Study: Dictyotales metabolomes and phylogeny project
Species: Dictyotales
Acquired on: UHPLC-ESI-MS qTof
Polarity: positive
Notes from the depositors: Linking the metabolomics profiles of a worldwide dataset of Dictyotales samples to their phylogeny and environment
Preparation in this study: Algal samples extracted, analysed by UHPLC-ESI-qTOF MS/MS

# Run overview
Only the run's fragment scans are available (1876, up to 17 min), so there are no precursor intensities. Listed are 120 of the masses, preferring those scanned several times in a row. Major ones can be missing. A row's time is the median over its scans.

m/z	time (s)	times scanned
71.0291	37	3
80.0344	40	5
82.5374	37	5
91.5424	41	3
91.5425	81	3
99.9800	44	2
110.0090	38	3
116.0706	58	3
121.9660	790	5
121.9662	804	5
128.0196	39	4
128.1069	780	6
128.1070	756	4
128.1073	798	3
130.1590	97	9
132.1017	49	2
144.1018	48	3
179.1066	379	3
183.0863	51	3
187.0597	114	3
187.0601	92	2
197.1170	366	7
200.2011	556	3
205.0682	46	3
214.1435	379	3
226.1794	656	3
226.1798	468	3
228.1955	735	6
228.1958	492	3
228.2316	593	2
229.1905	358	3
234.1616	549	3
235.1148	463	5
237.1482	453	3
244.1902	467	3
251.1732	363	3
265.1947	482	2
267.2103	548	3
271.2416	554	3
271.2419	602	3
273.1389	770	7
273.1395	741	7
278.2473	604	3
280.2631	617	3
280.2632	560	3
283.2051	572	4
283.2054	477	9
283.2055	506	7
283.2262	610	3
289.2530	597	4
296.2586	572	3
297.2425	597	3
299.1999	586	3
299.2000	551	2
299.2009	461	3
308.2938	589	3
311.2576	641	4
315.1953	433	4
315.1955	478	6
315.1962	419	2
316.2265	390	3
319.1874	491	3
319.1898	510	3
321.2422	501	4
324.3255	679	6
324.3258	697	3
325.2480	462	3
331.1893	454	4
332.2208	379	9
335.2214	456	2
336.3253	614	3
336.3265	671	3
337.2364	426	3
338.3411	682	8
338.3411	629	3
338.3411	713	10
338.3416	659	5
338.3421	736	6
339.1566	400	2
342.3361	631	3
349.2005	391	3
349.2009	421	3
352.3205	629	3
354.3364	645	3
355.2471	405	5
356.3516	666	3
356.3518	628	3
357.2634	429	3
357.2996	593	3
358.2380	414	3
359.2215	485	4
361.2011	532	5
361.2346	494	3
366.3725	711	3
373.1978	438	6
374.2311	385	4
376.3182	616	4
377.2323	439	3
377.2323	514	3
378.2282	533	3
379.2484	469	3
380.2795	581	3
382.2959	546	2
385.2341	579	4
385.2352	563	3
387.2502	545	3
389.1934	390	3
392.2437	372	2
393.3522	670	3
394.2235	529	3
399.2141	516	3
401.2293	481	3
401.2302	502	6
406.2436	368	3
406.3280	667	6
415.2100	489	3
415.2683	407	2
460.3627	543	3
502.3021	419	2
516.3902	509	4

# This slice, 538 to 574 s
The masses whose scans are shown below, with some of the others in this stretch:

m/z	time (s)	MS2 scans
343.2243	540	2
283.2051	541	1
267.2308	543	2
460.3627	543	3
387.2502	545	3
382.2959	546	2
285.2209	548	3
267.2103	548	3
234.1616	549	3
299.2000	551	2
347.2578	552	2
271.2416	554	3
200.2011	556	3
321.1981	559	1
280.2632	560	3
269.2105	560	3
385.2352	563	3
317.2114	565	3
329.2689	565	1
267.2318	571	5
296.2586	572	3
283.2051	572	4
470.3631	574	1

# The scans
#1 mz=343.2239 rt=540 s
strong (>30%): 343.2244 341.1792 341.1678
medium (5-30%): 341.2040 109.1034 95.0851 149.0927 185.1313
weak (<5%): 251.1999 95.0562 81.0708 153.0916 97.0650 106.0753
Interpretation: Ion formula probably C20H32NaO3+.

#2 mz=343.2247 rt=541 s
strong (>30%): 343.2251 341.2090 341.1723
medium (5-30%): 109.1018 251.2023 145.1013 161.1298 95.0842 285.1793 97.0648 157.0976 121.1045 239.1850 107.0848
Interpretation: Ion formula probably C22H31O3+. This scan alone may not settle the call.

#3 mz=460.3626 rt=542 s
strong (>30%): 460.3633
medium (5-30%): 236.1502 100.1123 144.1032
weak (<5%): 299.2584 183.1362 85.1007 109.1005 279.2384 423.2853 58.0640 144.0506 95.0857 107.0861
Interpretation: Fragments are those of a lyso-DGTS or lyso-DGTA betaine lipid. Mass fits LDGTS 15:0, C25H49NO6, as [M+H]+.
Assigned peaks: 460.3633 C25H50NO6+ precursor; 299.2584 C18H35O3+ (loss of C7H15NO3); 236.1502 C10H22NO5+; 109.1005 C8H13+; 107.0861 C8H11+; 100.1123 C6H14N+; 95.0857 C7H11+; 85.1007 C6H13+

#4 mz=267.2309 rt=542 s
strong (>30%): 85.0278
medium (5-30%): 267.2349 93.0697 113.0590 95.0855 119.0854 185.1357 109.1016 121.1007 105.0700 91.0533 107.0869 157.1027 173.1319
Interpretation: Ion formula probably C17H31O2+. (p = 0.88).
Possible structures for C17H30O2 [M+H]+ (probability): Hydroprene, CCOC(=O)C=C(C)C=CCC(C)CCCC(C)C, p=46%; something else, p=54%
Assigned peaks: 267.2349 C17H31O2+ precursor; 121.1007 C9H13+ (loss of C8H18O2); 119.0854 C9H11+; 113.0590 C6H9O2+ (loss of C11H22); 109.1016 C8H13+ (loss of C9H18O2); 105.0700 C8H9+; 95.0855 C7H11+ (loss of C10H20O2); 93.0697 C7H9+ (loss of C10H22O2); 91.0533 C7H7+; 85.0278 C4H5O2+ (loss of C13H26)

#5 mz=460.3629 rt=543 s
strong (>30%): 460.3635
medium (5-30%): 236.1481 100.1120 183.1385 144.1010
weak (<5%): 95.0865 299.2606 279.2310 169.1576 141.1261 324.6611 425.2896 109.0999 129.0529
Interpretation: lyso-DGTS or lyso-DGTA betaine lipid; LDGTS 15:0; C25H49NO6; [M+H]+.
Assigned peaks: 460.3635 C25H50NO6+ precursor; 236.1481 C10H22NO5+; 183.1385 C11H19O2+; 144.1010 C7H14NO2+; 100.1120 C6H14N+; 95.0865 C7H11+

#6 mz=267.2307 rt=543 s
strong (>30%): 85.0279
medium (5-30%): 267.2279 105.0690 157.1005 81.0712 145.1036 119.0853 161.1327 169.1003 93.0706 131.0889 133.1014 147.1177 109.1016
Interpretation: Ion formula probably C17H31O2+. (p = 0.88).
Assigned peaks: 133.1014 C10H13+; 119.0853 C9H11+; 109.1016 C8H13+ (loss of C9H18O2); 105.0690 C8H9+; 93.0706 C7H9+ (loss of C10H22O2); 85.0279 C4H5O2+ (loss of C13H26)

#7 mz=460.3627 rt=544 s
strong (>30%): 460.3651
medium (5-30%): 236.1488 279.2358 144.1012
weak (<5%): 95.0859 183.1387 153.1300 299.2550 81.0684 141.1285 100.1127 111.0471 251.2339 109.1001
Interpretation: Lipid: LDGTS 15:0 (C25H49NO6, [M+H]+).
Assigned peaks: 460.3651 C25H50NO6+ precursor; 236.1488 C10H22NO5+; 183.1387 C11H19O2+; 144.1012 C7H14NO2+; 100.1127 C6H14N+; 95.0859 C7H11+

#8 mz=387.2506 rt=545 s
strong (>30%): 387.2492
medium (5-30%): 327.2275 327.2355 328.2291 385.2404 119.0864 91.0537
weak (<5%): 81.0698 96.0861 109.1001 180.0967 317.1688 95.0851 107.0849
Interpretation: Ion formula probably C22H36NaO4+.

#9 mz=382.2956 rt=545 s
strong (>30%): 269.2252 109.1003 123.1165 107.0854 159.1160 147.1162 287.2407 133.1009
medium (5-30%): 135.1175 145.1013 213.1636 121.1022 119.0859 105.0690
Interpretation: Likely formula C22H36O4 ([M+NH4]+, ion C22H40NO4+). (p = 0.98). Likely class: Prenol lipids.
Assigned peaks: 269.2252 C20H29+; 159.1160 C12H15+; 147.1162 C11H15+; 145.1013 C11H13+; 135.1175 C10H15+; 133.1009 C10H13+; 123.1165 C9H15+; 119.0859 C9H11+; 109.1003 C8H13+; 107.0854 C8H11+; 105.0690 C8H9+

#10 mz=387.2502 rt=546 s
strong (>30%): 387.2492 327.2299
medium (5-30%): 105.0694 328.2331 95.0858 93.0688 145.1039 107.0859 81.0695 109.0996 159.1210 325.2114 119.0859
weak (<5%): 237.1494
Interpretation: Appears at about the same time as scan 9, and together they fit one molecule, C22H36O4, as [M+NH4]+ there and [M+Na]+ here. That would make the ion C22H36NaO4+.
Assigned peaks: 387.2492 C22H36NaO4+ precursor; 327.2299 C20H32NaO2+ (loss of C2H4O2); 237.1494 C14H21O3+ (loss of C8H15NaO); 119.0859 C9H11+; 107.0859 C8H11+; 105.0694 C8H9+; 95.0858 C7H11+; 81.0695 C6H9+

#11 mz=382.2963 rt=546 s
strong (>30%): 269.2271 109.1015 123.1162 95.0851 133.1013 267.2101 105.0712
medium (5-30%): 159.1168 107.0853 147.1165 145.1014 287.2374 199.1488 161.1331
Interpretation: Likely formula C22H36O4 ([M+NH4]+, ion C22H40NO4+). (p = 0.96).
Assigned peaks: 287.2374 C20H31O+; 269.2271 C20H29+; 267.2101 C20H27+; 199.1488 C15H19+; 161.1331 C12H17+; 159.1168 C12H15+; 147.1165 C11H15+; 145.1014 C11H13+; 133.1013 C10H13+; 123.1162 C9H15+; 109.1015 C8H13+; 107.0853 C8H11+; 95.0851 C7H11+

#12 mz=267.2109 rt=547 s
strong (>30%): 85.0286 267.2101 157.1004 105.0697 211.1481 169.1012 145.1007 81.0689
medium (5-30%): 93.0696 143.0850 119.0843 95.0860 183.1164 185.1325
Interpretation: Likely formula C20H30O2 ([M+H-2H2O]+, ion C20H27+). (p = 0.75).
Assigned peaks: 267.2101 C20H27+ precursor; 211.1481 C16H19+ (loss of C4H8); 185.1325 C14H17+ (loss of C6H10); 183.1164 C14H15+ (loss of C6H12); 169.1012 C13H13+ (loss of C7H14); 157.1004 C12H13+ (loss of C8H14); 145.1007 C11H13+ (loss of C9H14); 143.0850 C11H11+ (loss of C9H16); 105.0697 C8H9+ (loss of C12H18); 95.0860 C7H11+ (loss of C13H16); 93.0696 C7H9+ (loss of C13H18); 81.0689 C6H9+ (loss of C14H18)

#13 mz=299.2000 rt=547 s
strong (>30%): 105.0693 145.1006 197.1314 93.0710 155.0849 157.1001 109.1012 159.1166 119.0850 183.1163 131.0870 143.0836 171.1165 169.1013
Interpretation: Composition C20H27O2+; not identified further. (p = 0.99).
Assigned peaks: 197.1314 C15H17+ (loss of C5H10O2); 183.1163 C14H15+ (loss of C6H12O2); 171.1165 C13H15+ (loss of C7H12O2); 169.1013 C13H13+ (loss of C7H14O2); 159.1166 C12H15+ (loss of C8H12O2); 155.0849 C12H11+ (loss of C8H16O2); 145.1006 C11H13+ (loss of C9H14O2); 119.0850 C9H11+ (loss of C11H16O2); 109.1012 C8H13+ (loss of C12H14O2); 105.0693 C8H9+ (loss of C12H18O2)

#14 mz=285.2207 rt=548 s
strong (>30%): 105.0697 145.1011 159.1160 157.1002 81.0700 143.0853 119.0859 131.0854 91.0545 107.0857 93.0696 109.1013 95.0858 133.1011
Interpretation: Composition C20H29O+; not identified further. (p = 1.00).
Assigned peaks: 159.1160 C12H15+ (loss of C8H14O); 157.1002 C12H13+ (loss of C8H16O); 145.1011 C11H13+ (loss of C9H16O); 143.0853 C11H11+ (loss of C9H18O); 133.1011 C10H13+ (loss of C10H16O); 131.0854 C10H11+ (loss of C10H18O); 119.0859 C9H11+ (loss of C11H18O); 109.1013 C8H13+ (loss of C12H16O); 107.0857 C8H11+ (loss of C12H18O); 105.0697 C8H9+ (loss of C12H20O); 95.0858 C7H11+ (loss of C13H18O); 93.0696 C7H9+ (loss of C13H20O); 91.0545 C7H7+ (loss of C13H22O); 81.0700 C6H9+

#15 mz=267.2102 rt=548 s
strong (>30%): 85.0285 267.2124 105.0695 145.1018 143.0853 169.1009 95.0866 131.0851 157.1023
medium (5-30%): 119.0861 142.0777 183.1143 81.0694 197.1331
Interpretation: Composition C20H27+; not identified further. (p = 1.00).
Assigned peaks: 267.2124 C20H27+ precursor; 197.1331 C15H17+ (loss of C5H10); 169.1009 C13H13+ (loss of C7H14); 145.1018 C11H13+ (loss of C9H14); 143.0853 C11H11+ (loss of C9H16); 142.0777 C11H10+•; 131.0851 C10H11+ (loss of C10H16); 119.0861 C9H11+ (loss of C11H16); 105.0695 C8H9+ (loss of C12H18); 81.0694 C6H9+ (loss of C14H18)

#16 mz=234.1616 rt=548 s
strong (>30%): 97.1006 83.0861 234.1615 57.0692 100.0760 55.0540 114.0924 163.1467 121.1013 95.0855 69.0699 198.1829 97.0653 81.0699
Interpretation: Ion formula probably C12H25ClNO+. (p = 0.54).
Possible structures for C12H24ClNO [M+H]+ (probability): 12-chlorododecanamide, NC(=O)CCCCCCCCCCCCl, p=37%; something else, p=63%
Assigned peaks: 234.1615 C12H25ClNO+ precursor; 121.1013 C9H13+; 100.0760 C5H10NO+ (loss of C7H15Cl); 97.1006 C7H13+ (loss of C5H12ClNO); 97.0653 C6H9O+; 95.0855 C7H11+; 83.0861 C6H11+ (loss of C6H14ClNO); 81.0699 C6H9+; 69.0699 C5H9+ (loss of C7H16ClNO); 57.0692 C4H9+ (loss of C8H16ClNO); 55.0540 C4H7+ (loss of C8H18ClNO)

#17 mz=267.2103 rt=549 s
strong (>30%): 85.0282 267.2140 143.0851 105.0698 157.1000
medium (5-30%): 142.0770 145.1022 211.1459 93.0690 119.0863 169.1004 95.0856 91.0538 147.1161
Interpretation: Small ions: 169.1004 C13H13+, 147.1161 C11H15+, 143.0851 C11H11+, 119.0863 C9H11+, 105.0698 C8H9+, 95.0856 C7H11+, 93.0690 C7H9+, 91.0538 C7H7+. Possible markers: 91.0538 (benzyl or tropylium).

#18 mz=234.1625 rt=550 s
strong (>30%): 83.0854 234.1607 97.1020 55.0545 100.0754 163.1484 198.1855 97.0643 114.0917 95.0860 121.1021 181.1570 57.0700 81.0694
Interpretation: Ion formula probably C12H25ClNO+. (p = 0.54).
Possible structures for C12H24ClNO [M+H]+ (probability): 12-chlorododecanamide, NC(=O)CCCCCCCCCCCCl, p=37%; something else, p=63%
Assigned peaks: 234.1607 C12H25ClNO+ precursor; 198.1855 C12H24NO+ (loss of HCl); 121.1021 C9H13+; 114.0917 C6H12NO+ (loss of C6H13Cl); 100.0754 C5H10NO+ (loss of C7H15Cl); 97.1020 C7H13+ (loss of C5H12ClNO); 97.0643 C6H9O+; 95.0860 C7H11+; 83.0854 C6H11+ (loss of C6H14ClNO); 81.0694 C6H9+; 57.0700 C4H9+ (loss of C8H16ClNO); 55.0545 C4H7+ (loss of C8H18ClNO)

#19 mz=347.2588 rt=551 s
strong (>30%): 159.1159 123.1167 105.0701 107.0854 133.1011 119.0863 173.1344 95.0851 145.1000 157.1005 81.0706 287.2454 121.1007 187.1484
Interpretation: Composition C22H35O3+; not identified further. (p = 0.93).
Assigned peaks: 187.1484 C14H19+ (loss of C8H16O3); 159.1159 C12H15+ (loss of C10H20O3); 157.1005 C12H13+ (loss of C10H22O3); 133.1011 C10H13+; 123.1167 C9H15+; 121.1007 C9H13+; 119.0863 C9H11+; 107.0854 C8H11+; 105.0701 C8H9+; 95.0851 C7H11+; 81.0706 C6H9+

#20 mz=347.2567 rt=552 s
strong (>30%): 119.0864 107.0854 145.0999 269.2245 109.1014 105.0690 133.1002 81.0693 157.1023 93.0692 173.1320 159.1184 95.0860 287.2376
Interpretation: Composition C22H35O3+; not identified further. (p = 1.00).
Assigned peaks: 287.2376 C20H31O+ (loss of C2H4O2); 173.1320 C13H17+ (loss of C9H18O3); 133.1002 C10H13+; 119.0864 C9H11+; 109.1014 C8H13+; 107.0854 C8H11+; 105.0690 C8H9+; 95.0860 C7H11+; 93.0692 C7H9+; 81.0693 C6H9+

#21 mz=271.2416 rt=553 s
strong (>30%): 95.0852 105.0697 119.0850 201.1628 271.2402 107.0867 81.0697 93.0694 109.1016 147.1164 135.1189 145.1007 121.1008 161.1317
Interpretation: Composition C20H31+; not identified further. (p = 1.00).
Assigned peaks: 271.2402 C20H31+ precursor; 201.1628 C15H21+ (loss of C5H10); 161.1317 C12H17+ (loss of C8H14); 147.1164 C11H15+ (loss of C9H16); 145.1007 C11H13+ (loss of C9H18); 121.1008 C9H13+ (loss of C11H18); 119.0850 C9H11+ (loss of C11H20); 109.1016 C8H13+ (loss of C12H18); 105.0697 C8H9+ (loss of C12H22); 95.0852 C7H11+ (loss of C13H20); 93.0694 C7H9+ (loss of C13H22); 81.0697 C6H9+ (loss of C14H22)

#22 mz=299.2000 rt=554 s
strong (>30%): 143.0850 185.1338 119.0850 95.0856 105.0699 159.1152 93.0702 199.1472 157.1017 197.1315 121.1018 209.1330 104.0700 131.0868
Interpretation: Composition C20H27O2+; not identified further. (p = 1.00).
Assigned peaks: 209.1330 C16H17+ (loss of C4H10O2); 199.1472 C15H19+ (loss of C5H8O2); 197.1315 C15H17+ (loss of C5H10O2); 157.1017 C12H13+ (loss of C8H14O2); 143.0850 C11H11+ (loss of C9H16O2); 121.1018 C9H13+ (loss of C11H14O2); 119.0850 C9H11+ (loss of C11H16O2); 105.0699 C8H9+ (loss of C12H18O2); 95.0856 C7H11+; 93.0702 C7H9+

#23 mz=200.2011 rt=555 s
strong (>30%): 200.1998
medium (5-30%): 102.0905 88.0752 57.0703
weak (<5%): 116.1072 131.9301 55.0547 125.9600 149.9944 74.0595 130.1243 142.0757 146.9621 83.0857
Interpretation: Likely formula C12H25NO ([M+H]+, ion C12H26NO+). (p = 0.92).
Possible structures for C12H25NO [M+H]+ (probability): Dodecanamide, CCCCCCCCCCCC(N)=O, p=49%; something else, p=51%
Assigned peaks: 200.1998 C12H26NO+ precursor; 116.1072 C6H14NO+ (loss of C6H12); 102.0905 C5H12NO+ (loss of C7H14); 88.0752 C4H10NO+ (loss of C8H16); 83.0857 C6H11+ (loss of C6H15NO); 74.0595 C3H8NO+ (loss of C9H18); 57.0703 C4H9+ (loss of C8H17NO); 55.0547 C4H7+ (loss of C8H19NO)

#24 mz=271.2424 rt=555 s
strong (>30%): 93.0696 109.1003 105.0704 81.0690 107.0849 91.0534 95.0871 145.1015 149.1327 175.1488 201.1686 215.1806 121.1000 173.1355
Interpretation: Precursor loses C4H8 to 215.1806. Tentative formulas, best first: C20H31+ 0.65. If C20H31+: assigned ions: 215.1806 C16H23+, 175.1488 C13H19+, 149.1327 C11H17+, 145.1015 C11H13+, 109.1003 C8H13+, 107.0849 C8H11+, 105.0704 C8H9+, 93.0696 C7H9+, 91.0534 C7H7+, 81.0690 C6H9+.

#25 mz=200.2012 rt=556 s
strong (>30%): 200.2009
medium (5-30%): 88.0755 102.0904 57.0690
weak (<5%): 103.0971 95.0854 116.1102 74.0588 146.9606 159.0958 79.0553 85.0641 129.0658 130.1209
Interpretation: Likely formula C12H25NO ([M+H]+, ion C12H26NO+). This scan alone may not settle the call. (p = 0.86).
Possible structures for C12H25NO [M+H]+ (probability): Dodecanamide, CCCCCCCCCCCC(N)=O, p=44%; something else, p=56%
Assigned peaks: 200.2009 C12H26NO+ precursor; 102.0904 C5H12NO+ (loss of C7H14); 95.0854 C7H11+; 88.0755 C4H10NO+ (loss of C8H16); 85.0641 C5H9O+ (loss of C7H17N); 57.0690 C4H9+ (loss of C8H17NO)

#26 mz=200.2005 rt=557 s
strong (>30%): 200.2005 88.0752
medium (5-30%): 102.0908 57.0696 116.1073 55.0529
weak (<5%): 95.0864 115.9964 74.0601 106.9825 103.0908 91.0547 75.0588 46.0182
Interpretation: Likely formula C12H25NO ([M+H]+, ion C12H26NO+). (p = 0.90).
Possible structures for C12H25NO [M+H]+ (probability): Dodecanamide, CCCCCCCCCCCC(N)=O, p=46%; something else, p=54%
Assigned peaks: 200.2005 C12H26NO+ precursor; 116.1073 C6H14NO+ (loss of C6H12); 102.0908 C5H12NO+ (loss of C7H14); 95.0864 C7H11+; 88.0752 C4H10NO+ (loss of C8H16); 74.0601 C3H8NO+ (loss of C9H18); 57.0696 C4H9+ (loss of C8H17NO)

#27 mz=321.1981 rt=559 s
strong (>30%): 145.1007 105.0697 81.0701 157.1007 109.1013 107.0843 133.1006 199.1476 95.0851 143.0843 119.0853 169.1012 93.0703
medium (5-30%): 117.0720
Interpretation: Small ions: 169.1012 C13H13+, 157.1007 C12H13+, 145.1007 C11H13+, 133.1006 C10H13+, 119.0853 C9H11+, 109.1013 C8H13+, 105.0697 C8H9+, 95.0851 C7H11+, 93.0703 C7H9+, 81.0701 C6H9+. Tentative formulas, best first: C18H29N2OS+ 0.15.

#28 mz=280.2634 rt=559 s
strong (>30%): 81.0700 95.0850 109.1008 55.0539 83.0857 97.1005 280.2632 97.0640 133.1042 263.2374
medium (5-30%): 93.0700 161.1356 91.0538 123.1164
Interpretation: A weak lead: FA 18:2 amide, C18H33NO, [M+H]+. (p = 0.63).
Assigned peaks: 280.2632 C18H34NO+ precursor; 263.2374 C18H31O+ (loss of NH3); 123.1164 C9H15+ (loss of C9H19NO); 109.1008 C8H13+ (loss of C10H21NO); 97.1005 C7H13+ (loss of C11H21NO); 97.0640 C6H9O+ (loss of C12H25N); 95.0850 C7H11+ (loss of C11H23NO); 93.0700 C7H9+ (loss of C11H25NO); 91.0538 C7H7+; 83.0857 C6H11+ (loss of C12H23NO); 81.0700 C6H9+ (loss of C12H25NO); 55.0539 C4H7+

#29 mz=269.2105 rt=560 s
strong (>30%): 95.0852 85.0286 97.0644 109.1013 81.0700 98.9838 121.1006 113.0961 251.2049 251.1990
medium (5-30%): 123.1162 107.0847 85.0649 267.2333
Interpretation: Composition C16H29O3+; not identified further. (p = 0.94).
Assigned peaks: 123.1162 C9H15+ (loss of C7H14O3); 121.1006 C9H13+ (loss of C7H16O3); 113.0961 C7H13O+ (loss of C9H16O2); 109.1013 C8H13+ (loss of C8H16O3); 107.0847 C8H11+ (loss of C8H18O3); 97.0644 C6H9O+ (loss of C10H20O2); 95.0852 C7H11+ (loss of C9H18O3); 85.0649 C5H9O+ (loss of C11H20O2); 85.0286 C4H5O2+ (loss of C12H24O); 81.0700 C6H9+ (loss of C10H20O3)

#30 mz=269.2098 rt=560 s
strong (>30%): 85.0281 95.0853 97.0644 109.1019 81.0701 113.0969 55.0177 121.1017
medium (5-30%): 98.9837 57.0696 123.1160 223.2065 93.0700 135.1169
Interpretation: Likely formula C16H28O3 ([M+H]+, ion C16H29O3+). (p = 0.84).
Assigned peaks: 223.2065 C15H27O+ (loss of CH2O2); 135.1169 C10H15+ (loss of C6H14O3); 123.1160 C9H15+ (loss of C7H14O3); 121.1017 C9H13+ (loss of C7H16O3); 113.0969 C7H13O+ (loss of C9H16O2); 109.1019 C8H13+ (loss of C8H16O3); 97.0644 C6H9O+ (loss of C10H20O2); 95.0853 C7H11+ (loss of C9H18O3); 93.0700 C7H9+ (loss of C9H20O3); 85.0281 C4H5O2+ (loss of C12H24O); 81.0701 C6H9+ (loss of C10H20O3); 57.0696 C4H9+; 55.0177 C3H3O+

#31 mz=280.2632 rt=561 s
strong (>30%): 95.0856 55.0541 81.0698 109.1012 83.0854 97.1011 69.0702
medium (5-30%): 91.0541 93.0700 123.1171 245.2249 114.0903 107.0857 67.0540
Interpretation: Composition C18H34NO+; not identified further. (p = 1.00).
Assigned peaks: 245.2249 C18H29+ (loss of H2O + NH3); 123.1171 C9H15+ (loss of C9H19NO); 114.0903 C6H12NO+ (loss of C12H22); 109.1012 C8H13+ (loss of C10H21NO); 107.0857 C8H11+ (loss of C10H23NO); 97.1011 C7H13+ (loss of C11H21NO); 95.0856 C7H11+ (loss of C11H23NO); 93.0700 C7H9+ (loss of C11H25NO); 91.0541 C7H7+; 83.0854 C6H11+ (loss of C12H23NO); 81.0698 C6H9+ (loss of C12H25NO); 69.0702 C5H9+; 67.0540 C5H7+; 55.0541 C4H7+

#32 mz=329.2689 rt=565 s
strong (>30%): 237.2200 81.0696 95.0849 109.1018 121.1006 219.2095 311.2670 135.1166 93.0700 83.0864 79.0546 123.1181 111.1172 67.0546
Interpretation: Composition C19H37O4+; not identified further. (p = 0.97).
Assigned peaks: 237.2200 C16H29O+ (loss of C3H8O3); 219.2095 C16H27+; 135.1166 C10H15+; 121.1006 C9H13+; 111.1172 C8H15+; 109.1018 C8H13+; 95.0849 C7H11+; 93.0700 C7H9+; 83.0864 C6H11+; 81.0696 C6H9+; 79.0546 C6H7+; 67.0546 C5H7+

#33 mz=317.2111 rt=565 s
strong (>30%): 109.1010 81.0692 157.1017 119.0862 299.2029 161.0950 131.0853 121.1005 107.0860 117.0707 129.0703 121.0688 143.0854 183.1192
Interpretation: Composition C20H29O3+; not identified further. (p = 1.00).
Assigned peaks: 157.1017 C12H13+ (loss of C8H16O3); 143.0854 C11H11+ (loss of C9H18O3); 131.0853 C10H11+ (loss of C10H18O3); 129.0703 C10H9+ (loss of C10H20O3); 121.1005 C9H13+ (loss of C11H16O3); 119.0862 C9H11+ (loss of C11H18O3); 117.0707 C9H9+; 109.1010 C8H13+; 107.0860 C8H11+; 81.0692 C6H9+

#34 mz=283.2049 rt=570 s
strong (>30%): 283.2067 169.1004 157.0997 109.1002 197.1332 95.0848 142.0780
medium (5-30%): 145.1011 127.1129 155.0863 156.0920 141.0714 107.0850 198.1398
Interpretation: Composition C20H27O+; not identified further. (p = 0.99).
Assigned peaks: 283.2067 C20H27O+ precursor; 198.1398 C15H18+•; 197.1332 C15H17+ (loss of C5H10O); 169.1004 C13H13+ (loss of C7H14O); 155.0863 C12H11+ (loss of C8H16O); 145.1011 C11H13+ (loss of C9H14O); 142.0780 C11H10+•; 109.1002 C8H13+ (loss of C12H14O); 107.0850 C8H11+ (loss of C12H16O); 95.0848 C7H11+ (loss of C13H16O)

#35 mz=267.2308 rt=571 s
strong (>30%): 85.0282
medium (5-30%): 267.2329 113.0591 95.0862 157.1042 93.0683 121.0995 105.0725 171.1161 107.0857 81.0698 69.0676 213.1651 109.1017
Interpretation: Composition C17H31O2+; not identified further. (p = 0.97).
Possible structures for C17H30O2 [M+H]+ (probability): Hydroprene, CCOC(=O)C=C(C)C=CCC(C)CCCC(C)C, p=46%; CC(O)CCCC(C)C1CCC2C(=O)CCCC21C, p=11%; CC(C)(O)CCCCC1CCC2C(=O)CCCC12C, p=5%; something else, p=38%
Assigned peaks: 267.2329 C17H31O2+ precursor; 113.0591 C6H9O2+ (loss of C11H22); 109.1017 C8H13+ (loss of C9H18O2); 107.0857 C8H11+ (loss of C9H20O2); 95.0862 C7H11+ (loss of C10H20O2); 85.0282 C4H5O2+ (loss of C13H26); 81.0698 C6H9+ (loss of C11H22O2)

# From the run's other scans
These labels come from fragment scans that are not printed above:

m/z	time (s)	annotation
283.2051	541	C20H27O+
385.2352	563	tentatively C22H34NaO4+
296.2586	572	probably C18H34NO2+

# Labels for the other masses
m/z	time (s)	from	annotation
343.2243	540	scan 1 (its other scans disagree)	tentatively C20H32NaO3+
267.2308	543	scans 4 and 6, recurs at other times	tentatively C17H31O2+ (perhaps background, or a peak's tail)
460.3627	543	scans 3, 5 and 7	LDGTS 15:0, C25H49NO6 [M+H]+
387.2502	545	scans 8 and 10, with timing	probably [M+Na]+ of the molecule that gives 382.2959 (C22H36O4)
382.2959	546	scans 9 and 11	probably C22H36O4 [M+NH4]+
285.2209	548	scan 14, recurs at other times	C20H29O+ (perhaps background, or a peak's tail)
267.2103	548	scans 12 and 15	probably C20H30O2 [M+H-2H2O]+
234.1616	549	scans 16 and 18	tentatively C12H25ClNO+
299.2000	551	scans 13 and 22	C20H27O2+
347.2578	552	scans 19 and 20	C22H35O3+
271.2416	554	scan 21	C20H31+
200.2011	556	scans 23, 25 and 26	probably C12H25NO [M+H]+
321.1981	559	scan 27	unassigned
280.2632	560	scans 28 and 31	tentatively FA 18:2 amide, C18H33NO [M+H]+
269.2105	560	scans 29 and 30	probably C16H28O3 [M+H]+
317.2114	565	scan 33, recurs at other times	C20H29O3+ (perhaps background, or a peak's tail)
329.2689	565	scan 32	C19H37O4+
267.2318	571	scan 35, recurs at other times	C17H31O2+ (perhaps background, or a peak's tail)
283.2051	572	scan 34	C20H27O+
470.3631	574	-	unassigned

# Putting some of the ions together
- At 546 s, 2 masses probably come from one molecule, C22H36O4: 382.2959 [M+NH4]+ and 387.2502 [M+Na]+.